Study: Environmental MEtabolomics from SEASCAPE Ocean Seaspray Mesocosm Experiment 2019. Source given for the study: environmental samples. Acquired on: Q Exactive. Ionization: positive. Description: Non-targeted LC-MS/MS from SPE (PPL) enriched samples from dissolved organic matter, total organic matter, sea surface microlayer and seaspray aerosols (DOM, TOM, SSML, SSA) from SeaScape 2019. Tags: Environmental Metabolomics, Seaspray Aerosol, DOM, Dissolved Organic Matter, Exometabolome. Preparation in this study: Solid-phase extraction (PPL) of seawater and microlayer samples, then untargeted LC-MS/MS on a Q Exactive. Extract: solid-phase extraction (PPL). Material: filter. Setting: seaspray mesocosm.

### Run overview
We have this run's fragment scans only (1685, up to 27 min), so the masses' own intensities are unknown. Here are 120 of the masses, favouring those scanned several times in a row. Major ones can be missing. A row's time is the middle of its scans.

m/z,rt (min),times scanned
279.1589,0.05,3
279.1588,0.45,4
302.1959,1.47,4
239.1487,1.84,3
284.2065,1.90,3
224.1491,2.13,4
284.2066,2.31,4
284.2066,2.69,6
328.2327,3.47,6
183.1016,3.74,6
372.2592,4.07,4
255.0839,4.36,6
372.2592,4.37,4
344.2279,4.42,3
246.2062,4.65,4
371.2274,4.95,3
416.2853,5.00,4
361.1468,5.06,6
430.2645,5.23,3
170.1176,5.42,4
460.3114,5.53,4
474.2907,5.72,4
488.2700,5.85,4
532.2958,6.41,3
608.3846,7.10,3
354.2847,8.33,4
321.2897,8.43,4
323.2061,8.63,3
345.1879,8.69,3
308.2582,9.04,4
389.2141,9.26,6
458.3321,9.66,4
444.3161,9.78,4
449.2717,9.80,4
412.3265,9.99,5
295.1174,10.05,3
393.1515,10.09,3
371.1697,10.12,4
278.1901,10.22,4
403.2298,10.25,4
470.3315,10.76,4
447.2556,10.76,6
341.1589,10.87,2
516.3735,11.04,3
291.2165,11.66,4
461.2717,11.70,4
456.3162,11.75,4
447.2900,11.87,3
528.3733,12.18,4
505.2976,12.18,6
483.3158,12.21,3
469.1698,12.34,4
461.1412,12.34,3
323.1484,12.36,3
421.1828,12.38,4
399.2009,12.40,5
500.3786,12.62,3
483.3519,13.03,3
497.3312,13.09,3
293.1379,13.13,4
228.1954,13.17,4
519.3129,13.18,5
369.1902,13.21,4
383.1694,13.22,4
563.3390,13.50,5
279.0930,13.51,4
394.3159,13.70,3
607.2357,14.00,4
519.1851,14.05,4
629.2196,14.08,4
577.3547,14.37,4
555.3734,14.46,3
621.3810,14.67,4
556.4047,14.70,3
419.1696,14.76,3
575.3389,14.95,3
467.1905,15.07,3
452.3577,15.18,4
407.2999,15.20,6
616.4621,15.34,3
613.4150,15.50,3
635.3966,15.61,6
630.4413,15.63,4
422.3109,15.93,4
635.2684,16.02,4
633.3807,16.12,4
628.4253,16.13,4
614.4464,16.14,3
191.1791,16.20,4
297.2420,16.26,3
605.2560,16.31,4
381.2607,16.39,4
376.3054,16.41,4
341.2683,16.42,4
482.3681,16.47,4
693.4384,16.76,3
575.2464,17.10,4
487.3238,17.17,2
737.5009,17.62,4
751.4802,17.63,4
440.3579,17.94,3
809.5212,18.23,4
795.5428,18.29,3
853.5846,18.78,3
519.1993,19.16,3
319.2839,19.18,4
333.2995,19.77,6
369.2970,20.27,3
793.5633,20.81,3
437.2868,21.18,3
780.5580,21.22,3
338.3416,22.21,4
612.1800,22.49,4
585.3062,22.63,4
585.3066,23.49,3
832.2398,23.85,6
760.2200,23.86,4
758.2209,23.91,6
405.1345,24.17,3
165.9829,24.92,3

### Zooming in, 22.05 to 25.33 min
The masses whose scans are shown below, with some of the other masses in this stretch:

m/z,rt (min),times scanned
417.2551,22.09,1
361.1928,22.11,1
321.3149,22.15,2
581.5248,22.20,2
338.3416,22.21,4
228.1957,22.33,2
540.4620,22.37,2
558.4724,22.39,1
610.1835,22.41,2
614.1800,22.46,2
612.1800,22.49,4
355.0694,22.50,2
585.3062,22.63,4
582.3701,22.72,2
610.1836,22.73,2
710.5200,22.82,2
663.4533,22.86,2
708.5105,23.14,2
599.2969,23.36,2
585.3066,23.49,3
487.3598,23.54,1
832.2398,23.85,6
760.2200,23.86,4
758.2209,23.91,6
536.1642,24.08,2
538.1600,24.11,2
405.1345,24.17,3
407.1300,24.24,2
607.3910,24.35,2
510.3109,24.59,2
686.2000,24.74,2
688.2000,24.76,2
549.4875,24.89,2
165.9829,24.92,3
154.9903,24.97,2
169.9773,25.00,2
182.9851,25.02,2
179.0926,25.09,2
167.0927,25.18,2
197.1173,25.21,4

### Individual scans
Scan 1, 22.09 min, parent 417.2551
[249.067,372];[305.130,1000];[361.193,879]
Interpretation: Likely formula C25H37O3P ([M+H]+, ion C25H38O3P+). Estimated probability 0.91. Class: Benzene and substituted derivatives.
Fragment ions:
- 361.193 C21H30O3P+
- 305.130 C17H22O3P+
- 249.067 C13H14O3P+
Structure candidates for C25H37O3P [M+H]+, most likely first:
- CC(C)(C)c1ccc(OP(C)(=O)Oc2ccc(C(C)(C)C)cc2C(C)(C)C)cc1 (in silico), p=0.08
- Cc1ccc(OP(O)Oc2ccc(C(C)(C)C)cc2C(C)(C)C)c(C(C)(C)C)c1, p=0.05
- Cc1cc(C(C)(C)C)ccc1OP(O)Oc1ccc(C(C)(C)C)cc1C(C)(C)C, p=0.04
- not listed, p=0.83

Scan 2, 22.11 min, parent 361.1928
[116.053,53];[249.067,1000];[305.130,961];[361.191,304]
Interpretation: Likely formula C21H29O3P ([M+H]+, ion C21H30O3P+). Estimated probability 0.94. Class: Benzene and substituted derivatives.
Fragment ions:
- 361.191 precursor
- 305.130 C17H22O3P+
- 249.067 C13H14O3P+

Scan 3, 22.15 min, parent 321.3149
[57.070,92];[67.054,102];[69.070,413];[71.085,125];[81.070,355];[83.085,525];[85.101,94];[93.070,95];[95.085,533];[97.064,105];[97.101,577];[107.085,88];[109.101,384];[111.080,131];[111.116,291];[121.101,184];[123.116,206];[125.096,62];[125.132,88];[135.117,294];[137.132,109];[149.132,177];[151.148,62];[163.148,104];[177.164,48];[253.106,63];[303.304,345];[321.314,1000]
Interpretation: Ion formula C22H41O+; adduct and structure open. Estimated probability 1.00. Class: Fatty Acyls.
Fragment ions:
- 321.314 precursor
- 303.304 C22H39+
- 177.164 C13H21+
- 163.148 C12H19+
- 151.148 C11H19+
- 149.132 C11H17+
- 137.132 C10H17+
- 135.117 C10H15+
- 125.132 C9H17+
- 125.096 C8H13O+
- 123.116 C9H15+
- 121.101 C9H13+
- 111.116 C8H15+
- 111.080 C7H11O+
- 109.101 C8H13+
- 107.085 C8H11+
- 97.101 C7H13+
- 97.064 C6H9O+
- 95.085 C7H11+
- 93.070 C7H9+
- 85.101 C6H13+
- 83.085 C6H11+
- 81.070 C6H9+
- 71.085 C5H11+
- 69.070 C5H9+
- 67.054 C5H7+
- 57.070 C4H9+

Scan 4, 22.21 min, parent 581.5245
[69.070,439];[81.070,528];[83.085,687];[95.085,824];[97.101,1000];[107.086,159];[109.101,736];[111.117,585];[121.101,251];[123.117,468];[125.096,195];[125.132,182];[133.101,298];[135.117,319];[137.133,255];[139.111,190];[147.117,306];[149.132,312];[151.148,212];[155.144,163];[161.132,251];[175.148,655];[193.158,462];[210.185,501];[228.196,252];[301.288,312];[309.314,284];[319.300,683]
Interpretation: Candidate ion formulas, none certain: C35H69N2O4+, score 0.79. Assuming C35H69N2O4+: fragment formulas: 319.300 C22H39O+, 309.314 C21H41O+, 301.288 C22H37+, 228.196 C13H26NO2+, 210.185 C13H24NO+, 193.158 C13H21O+, 175.148 C13H19+, 161.132 C12H17+, 155.144 C10H19O+, 151.148 C11H19+, 149.132 C11H17+, 147.117 C11H15+, 139.111 C9H15O+, 137.133 C10H17+, 135.117 C10H15+, 133.101 C10H13+, 125.132 C9H17+, 125.096 C8H13O+, 123.117 C9H15+, 121.101 C9H13+, 111.117 C8H15+, 109.101 C8H13+, 107.086 C8H11+, 97.101 C7H13+, 95.085 C7H11+, 83.085 C6H11+, 81.070 C6H9+, 69.070 C5H9+. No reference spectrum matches.

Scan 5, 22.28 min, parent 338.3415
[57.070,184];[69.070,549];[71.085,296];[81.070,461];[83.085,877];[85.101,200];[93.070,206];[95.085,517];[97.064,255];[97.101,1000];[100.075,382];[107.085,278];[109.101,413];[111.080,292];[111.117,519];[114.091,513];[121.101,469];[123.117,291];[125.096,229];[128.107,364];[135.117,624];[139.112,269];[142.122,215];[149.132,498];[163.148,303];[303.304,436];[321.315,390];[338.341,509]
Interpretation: [M+H]+ of FA 22:1 amide, C22H43NO; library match, given at the level the spectrum supports. The chain is known only by its carbons and double bonds. (fatty acid amide).
Fragment ions:
- 338.341 precursor
- 321.315 C22H41O+
- 303.304 C22H39+
- 163.148 C12H19+
- 149.132 C11H17+
- 142.122 C8H16NO+
- 139.112 C9H15O+
- 135.117 C10H15+
- 128.107 C7H14NO+
- 125.096 C8H13O+
- 123.117 C9H15+
- 121.101 C9H13+
- 114.091 C6H12NO+
- 111.117 C8H15+
- 111.080 C7H11O+
- 109.101 C8H13+
- 107.085 C8H11+
- 100.075 C5H10NO+
- 97.101 C7H13+
- 97.064 C6H9O+
- 95.085 C7H11+
- 93.070 C7H9+
- 85.101 C6H13+
- 83.085 C6H11+
- 81.070 C6H9+
- 71.085 C5H11+
- 69.070 C5H9+
- 57.070 C4H9+

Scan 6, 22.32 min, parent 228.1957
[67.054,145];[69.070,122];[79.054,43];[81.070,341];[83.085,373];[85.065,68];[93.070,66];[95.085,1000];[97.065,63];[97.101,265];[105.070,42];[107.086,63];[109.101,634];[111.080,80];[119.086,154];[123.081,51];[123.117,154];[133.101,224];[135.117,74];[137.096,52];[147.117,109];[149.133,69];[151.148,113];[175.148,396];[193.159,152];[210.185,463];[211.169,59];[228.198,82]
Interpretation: Ion formula C13H26NO2+; adduct and structure open. Estimated probability 1.00. Class: Fatty Acyls.
Fragment ions:
- 228.198 precursor
- 211.169 C13H23O2+
- 210.185 C13H24NO+
- 193.159 C13H21O+
- 175.148 C13H19+
- 151.148 C11H19+
- 149.133 C11H17+
- 147.117 C11H15+
- 135.117 C10H15+
- 133.101 C10H13+
- 123.117 C9H15+
- 123.081 C8H11O+
- 119.086 C9H11+
- 111.080 C7H11O+
- 109.101 C8H13+
- 107.086 C8H11+
- 105.070 C8H9+
- 97.101 C7H13+
- 97.065 C6H9O+
- 95.085 C7H11+
- 93.070 C7H9+
- 85.065 C5H9O+
- 83.085 C6H11+
- 81.070 C6H9+
- 79.054 C6H7+
- 69.070 C5H9+
- 67.054 C5H7+

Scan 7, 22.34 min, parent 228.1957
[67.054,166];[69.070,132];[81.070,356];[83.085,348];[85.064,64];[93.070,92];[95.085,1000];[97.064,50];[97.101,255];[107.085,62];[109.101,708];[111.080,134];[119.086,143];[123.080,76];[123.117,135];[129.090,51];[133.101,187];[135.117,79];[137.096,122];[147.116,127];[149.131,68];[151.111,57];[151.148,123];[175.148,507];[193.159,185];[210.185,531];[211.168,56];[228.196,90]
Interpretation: Ion formula C13H26NO2+; adduct and structure open. Estimated probability 1.00. Class: Fatty Acyls.
Fragment ions:
- 228.196 precursor
- 210.185 C13H24NO+
- 193.159 C13H21O+
- 175.148 C13H19+
- 151.148 C11H19+
- 151.111 C10H15O+
- 149.131 C11H17+
- 147.116 C11H15+
- 135.117 C10H15+
- 133.101 C10H13+
- 129.090 C7H13O2+
- 123.117 C9H15+
- 123.080 C8H11O+
- 119.086 C9H11+
- 111.080 C7H11O+
- 109.101 C8H13+
- 107.085 C8H11+
- 97.101 C7H13+
- 97.064 C6H9O+
- 95.085 C7H11+
- 93.070 C7H9+
- 85.064 C5H9O+
- 83.085 C6H11+
- 81.070 C6H9+
- 69.070 C5H9+
- 67.054 C5H7+

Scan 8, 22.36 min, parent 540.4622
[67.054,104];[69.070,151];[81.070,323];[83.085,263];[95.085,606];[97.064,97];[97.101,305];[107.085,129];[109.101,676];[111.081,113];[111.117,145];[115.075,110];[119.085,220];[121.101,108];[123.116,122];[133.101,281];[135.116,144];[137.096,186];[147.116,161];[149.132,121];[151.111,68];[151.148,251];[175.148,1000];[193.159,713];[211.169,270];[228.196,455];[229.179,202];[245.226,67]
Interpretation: Ion formula probably C32H62NO5+. Estimated probability 0.76.
Fragment ions:
- 245.226 C18H29+
- 229.179 C13H25O3+
- 228.196 C13H26NO2+
- 211.169 C13H23O2+
- 193.159 C13H21O+
- 175.148 C13H19+
- 151.148 C11H19+
- 151.111 C10H15O+
- 149.132 C11H17+
- 147.116 C11H15+
- 137.096 C9H13O+
- 135.116 C10H15+
- 133.101 C10H13+
- 123.116 C9H15+
- 121.101 C9H13+
- 119.085 C9H11+
- 115.075 C6H11O2+
- 111.117 C8H15+
- 111.081 C7H11O+
- 109.101 C8H13+
- 107.085 C8H11+
- 97.101 C7H13+
- 97.064 C6H9O+
- 95.085 C7H11+
- 83.085 C6H11+
- 81.070 C6H9+
- 69.070 C5H9+
- 67.054 C5H7+

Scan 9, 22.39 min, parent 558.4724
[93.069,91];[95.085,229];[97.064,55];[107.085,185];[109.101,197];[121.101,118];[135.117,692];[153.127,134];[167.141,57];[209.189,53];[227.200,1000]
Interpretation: Ion formula probably C32H64NO6+. Estimated probability 0.82.
Fragment ions:
- 227.200 C14H27O2+
- 209.189 C14H25O+
- 153.127 C10H17O+
- 135.117 C10H15+
- 121.101 C9H13+
- 109.101 C8H13+
- 107.085 C8H11+
- 97.064 C6H9O+
- 95.085 C7H11+
- 93.069 C7H9+

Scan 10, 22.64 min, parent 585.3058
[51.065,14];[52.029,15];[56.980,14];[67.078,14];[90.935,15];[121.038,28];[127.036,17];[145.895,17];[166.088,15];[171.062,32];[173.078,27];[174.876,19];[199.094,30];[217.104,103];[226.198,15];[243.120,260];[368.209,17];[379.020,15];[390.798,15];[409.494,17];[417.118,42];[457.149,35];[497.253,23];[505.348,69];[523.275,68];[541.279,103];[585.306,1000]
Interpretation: Losses from the precursor: SO3 to 505.348. Candidate ion formulas, none certain: C28H50NaO9S+, score 0.18. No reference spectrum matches.

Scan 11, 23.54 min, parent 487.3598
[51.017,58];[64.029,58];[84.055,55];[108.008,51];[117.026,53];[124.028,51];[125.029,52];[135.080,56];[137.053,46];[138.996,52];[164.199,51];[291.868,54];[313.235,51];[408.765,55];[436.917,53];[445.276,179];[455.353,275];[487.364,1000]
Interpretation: Ion formula probably C25H52NaO7+. Another ion of the same compound would help confirm this.

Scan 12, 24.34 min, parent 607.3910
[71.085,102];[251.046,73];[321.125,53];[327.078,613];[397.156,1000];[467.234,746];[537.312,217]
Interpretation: Likely formula C38H55O4P ([M+H]+, ion C38H56O4P+). Estimated probability 0.96. Class: Organic phosphoric acids and derivatives.
Fragment ions:
- 537.312 C33H46O4P+
- 467.234 C28H36O4P+
- 397.156 C23H26O4P+
- 327.078 C18H16O4P+
- 321.125 C17H22O4P+
- 251.046 C12H12O4P+
- 71.085 C5H11+
Structure candidates for C38H55O4P [M+H]+, most likely first:
- CCC(C)(C)c1ccc(OP(=O)(Oc2ccccc2)Oc2ccc(C(C)(C)CC)cc2C(C)(C)CC)c(C(C)(C)CC)c1 (in silico), p=0.11
- CCC(C)(C)c1ccc(OP(=O)(Oc2ccc(C(C)(C)CC)cc2)Oc2ccc(C(C)(C)CC)cc2C(C)(C)CC)cc1 (in silico), p=0.05
- not listed, p=0.84

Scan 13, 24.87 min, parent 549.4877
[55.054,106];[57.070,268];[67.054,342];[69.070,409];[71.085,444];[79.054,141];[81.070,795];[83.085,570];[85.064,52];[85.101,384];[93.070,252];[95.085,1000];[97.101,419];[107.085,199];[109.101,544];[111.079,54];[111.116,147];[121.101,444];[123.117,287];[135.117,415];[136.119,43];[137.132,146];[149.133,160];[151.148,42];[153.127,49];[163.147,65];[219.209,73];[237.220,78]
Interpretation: Likely formula C35H66O5 ([M+H-H2O]+, ion C35H65O4+). Estimated probability 0.97. Class: Glycerolipids.
Fragment ions:
- 237.220 C16H29O+
- 219.209 C16H27+
- 163.147 C12H19+
- 153.127 C10H17O+
- 151.148 C11H19+
- 149.133 C11H17+
- 137.132 C10H17+
- 135.117 C10H15+
- 123.117 C9H15+
- 121.101 C9H13+
- 111.116 C8H15+
- 111.079 C7H11O+
- 109.101 C8H13+
- 107.085 C8H11+
- 97.101 C7H13+
- 95.085 C7H11+
- 93.070 C7H9+
- 85.101 C6H13+
- 85.064 C5H9O+
- 83.085 C6H11+
- 81.070 C6H9+
- 79.054 C6H7+
- 71.085 C5H11+
- 69.070 C5H9+
- 67.054 C5H7+
- 57.070 C4H9+
- 55.054 C4H7+

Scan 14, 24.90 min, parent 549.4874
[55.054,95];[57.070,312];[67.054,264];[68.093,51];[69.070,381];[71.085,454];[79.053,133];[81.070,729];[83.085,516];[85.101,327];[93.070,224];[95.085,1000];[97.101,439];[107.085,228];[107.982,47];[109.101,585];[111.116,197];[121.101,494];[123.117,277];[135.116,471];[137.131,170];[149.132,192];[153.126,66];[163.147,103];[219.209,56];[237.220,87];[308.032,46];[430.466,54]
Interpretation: Likely formula C35H66O5 ([M+H-H2O]+, ion C35H65O4+). Estimated probability 0.90. Class: Glycerolipids.
Fragment ions:
- 237.220 C16H29O+
- 219.209 C16H27+
- 149.132 C11H17+
- 137.131 C10H17+
- 135.116 C10H15+
- 123.117 C9H15+
- 121.101 C9H13+
- 111.116 C8H15+
- 109.101 C8H13+
- 107.085 C8H11+
- 97.101 C7H13+
- 95.085 C7H11+
- 93.070 C7H9+
- 85.101 C6H13+
- 83.085 C6H11+
- 81.070 C6H9+
- 79.053 C6H7+
- 71.085 C5H11+
- 69.070 C5H9+
- 67.054 C5H7+
- 57.070 C4H9+
- 55.054 C4H7+

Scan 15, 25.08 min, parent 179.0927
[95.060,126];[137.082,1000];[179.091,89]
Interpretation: Likely formula C8H10N4O ([M+H]+, ion C8H11N4O+). Estimated probability 0.91.
Fragment ions:
- 179.091 precursor
- 137.082 C6H9N4+
- 95.060 C5H7N2+

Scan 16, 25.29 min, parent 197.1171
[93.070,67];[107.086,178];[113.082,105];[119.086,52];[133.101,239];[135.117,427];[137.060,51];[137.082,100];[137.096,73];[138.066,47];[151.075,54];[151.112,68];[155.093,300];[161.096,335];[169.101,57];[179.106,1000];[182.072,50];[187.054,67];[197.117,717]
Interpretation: Level 3: C11H16O3 | [M+H]+ | Loliolide or isomer | CC1(C)CC(O)CC2(C)OC(=O)C=C12. (Organoheterocyclic compounds > Benzofurans).
Fragment ions:
- 197.117 precursor
- 179.106 C11H15O2+
- 161.096 C11H13O+
- 151.112 C10H15O+
- 151.075 C9H11O2+
- 137.096 C9H13O+
- 137.060 C8H9O2+
- 135.117 C10H15+
- 133.101 C10H13+
- 119.086 C9H11+
- 107.086 C8H11+
- 93.070 C7H9+

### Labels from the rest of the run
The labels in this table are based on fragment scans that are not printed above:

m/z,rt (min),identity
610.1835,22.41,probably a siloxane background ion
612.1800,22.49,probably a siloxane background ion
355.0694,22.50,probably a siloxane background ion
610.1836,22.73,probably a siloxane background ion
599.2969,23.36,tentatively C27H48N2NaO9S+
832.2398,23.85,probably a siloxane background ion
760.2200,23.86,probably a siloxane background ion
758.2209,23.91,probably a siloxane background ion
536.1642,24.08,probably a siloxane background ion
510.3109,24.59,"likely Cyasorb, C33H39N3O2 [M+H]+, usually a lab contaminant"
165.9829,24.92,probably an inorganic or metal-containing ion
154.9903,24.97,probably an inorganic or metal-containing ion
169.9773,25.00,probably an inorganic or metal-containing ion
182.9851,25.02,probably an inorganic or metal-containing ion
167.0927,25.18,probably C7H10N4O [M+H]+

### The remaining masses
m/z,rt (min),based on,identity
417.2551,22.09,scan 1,probably C25H37O3P [M+H]+
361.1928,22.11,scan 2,probably C21H29O3P [M+H]+
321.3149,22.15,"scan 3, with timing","probably [M+H-NH3]+ of the molecule that gives 338.3416 (putatively FA 22:1 amide), usually a lab contaminant"
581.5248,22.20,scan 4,unassigned
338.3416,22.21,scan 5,"putatively FA 22:1 amide, C22H43NO [M+H]+, usually a lab contaminant"
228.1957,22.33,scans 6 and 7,C13H26NO2+
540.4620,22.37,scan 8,tentatively C32H62NO5+
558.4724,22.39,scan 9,tentatively C32H64NO6+
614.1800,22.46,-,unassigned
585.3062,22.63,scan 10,unassigned
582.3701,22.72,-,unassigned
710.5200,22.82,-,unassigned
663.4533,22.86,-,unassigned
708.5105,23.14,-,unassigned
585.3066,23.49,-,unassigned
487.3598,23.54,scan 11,tentatively C25H52NaO7+
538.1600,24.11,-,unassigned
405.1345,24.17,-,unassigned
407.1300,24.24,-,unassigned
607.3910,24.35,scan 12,probably C38H55O4P [M+H]+
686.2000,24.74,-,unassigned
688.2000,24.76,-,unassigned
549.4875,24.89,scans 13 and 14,probably C35H66O5 [M+H-H2O]+
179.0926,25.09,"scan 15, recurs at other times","probably C8H10N4O [M+H]+ (perhaps background, or a peak's tail)"
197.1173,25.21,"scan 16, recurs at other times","tentatively Loliolide or an isomer, C11H16O3 [M+H]+ (perhaps background, or a peak's tail)"

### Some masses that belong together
- At 22.21 min, 2 masses probably come from one molecule, putatively FA 22:1 amide (C22H43NO), usually a lab contaminant: 338.3416 [M+H]+ and 321.3149 [M+H-NH3]+.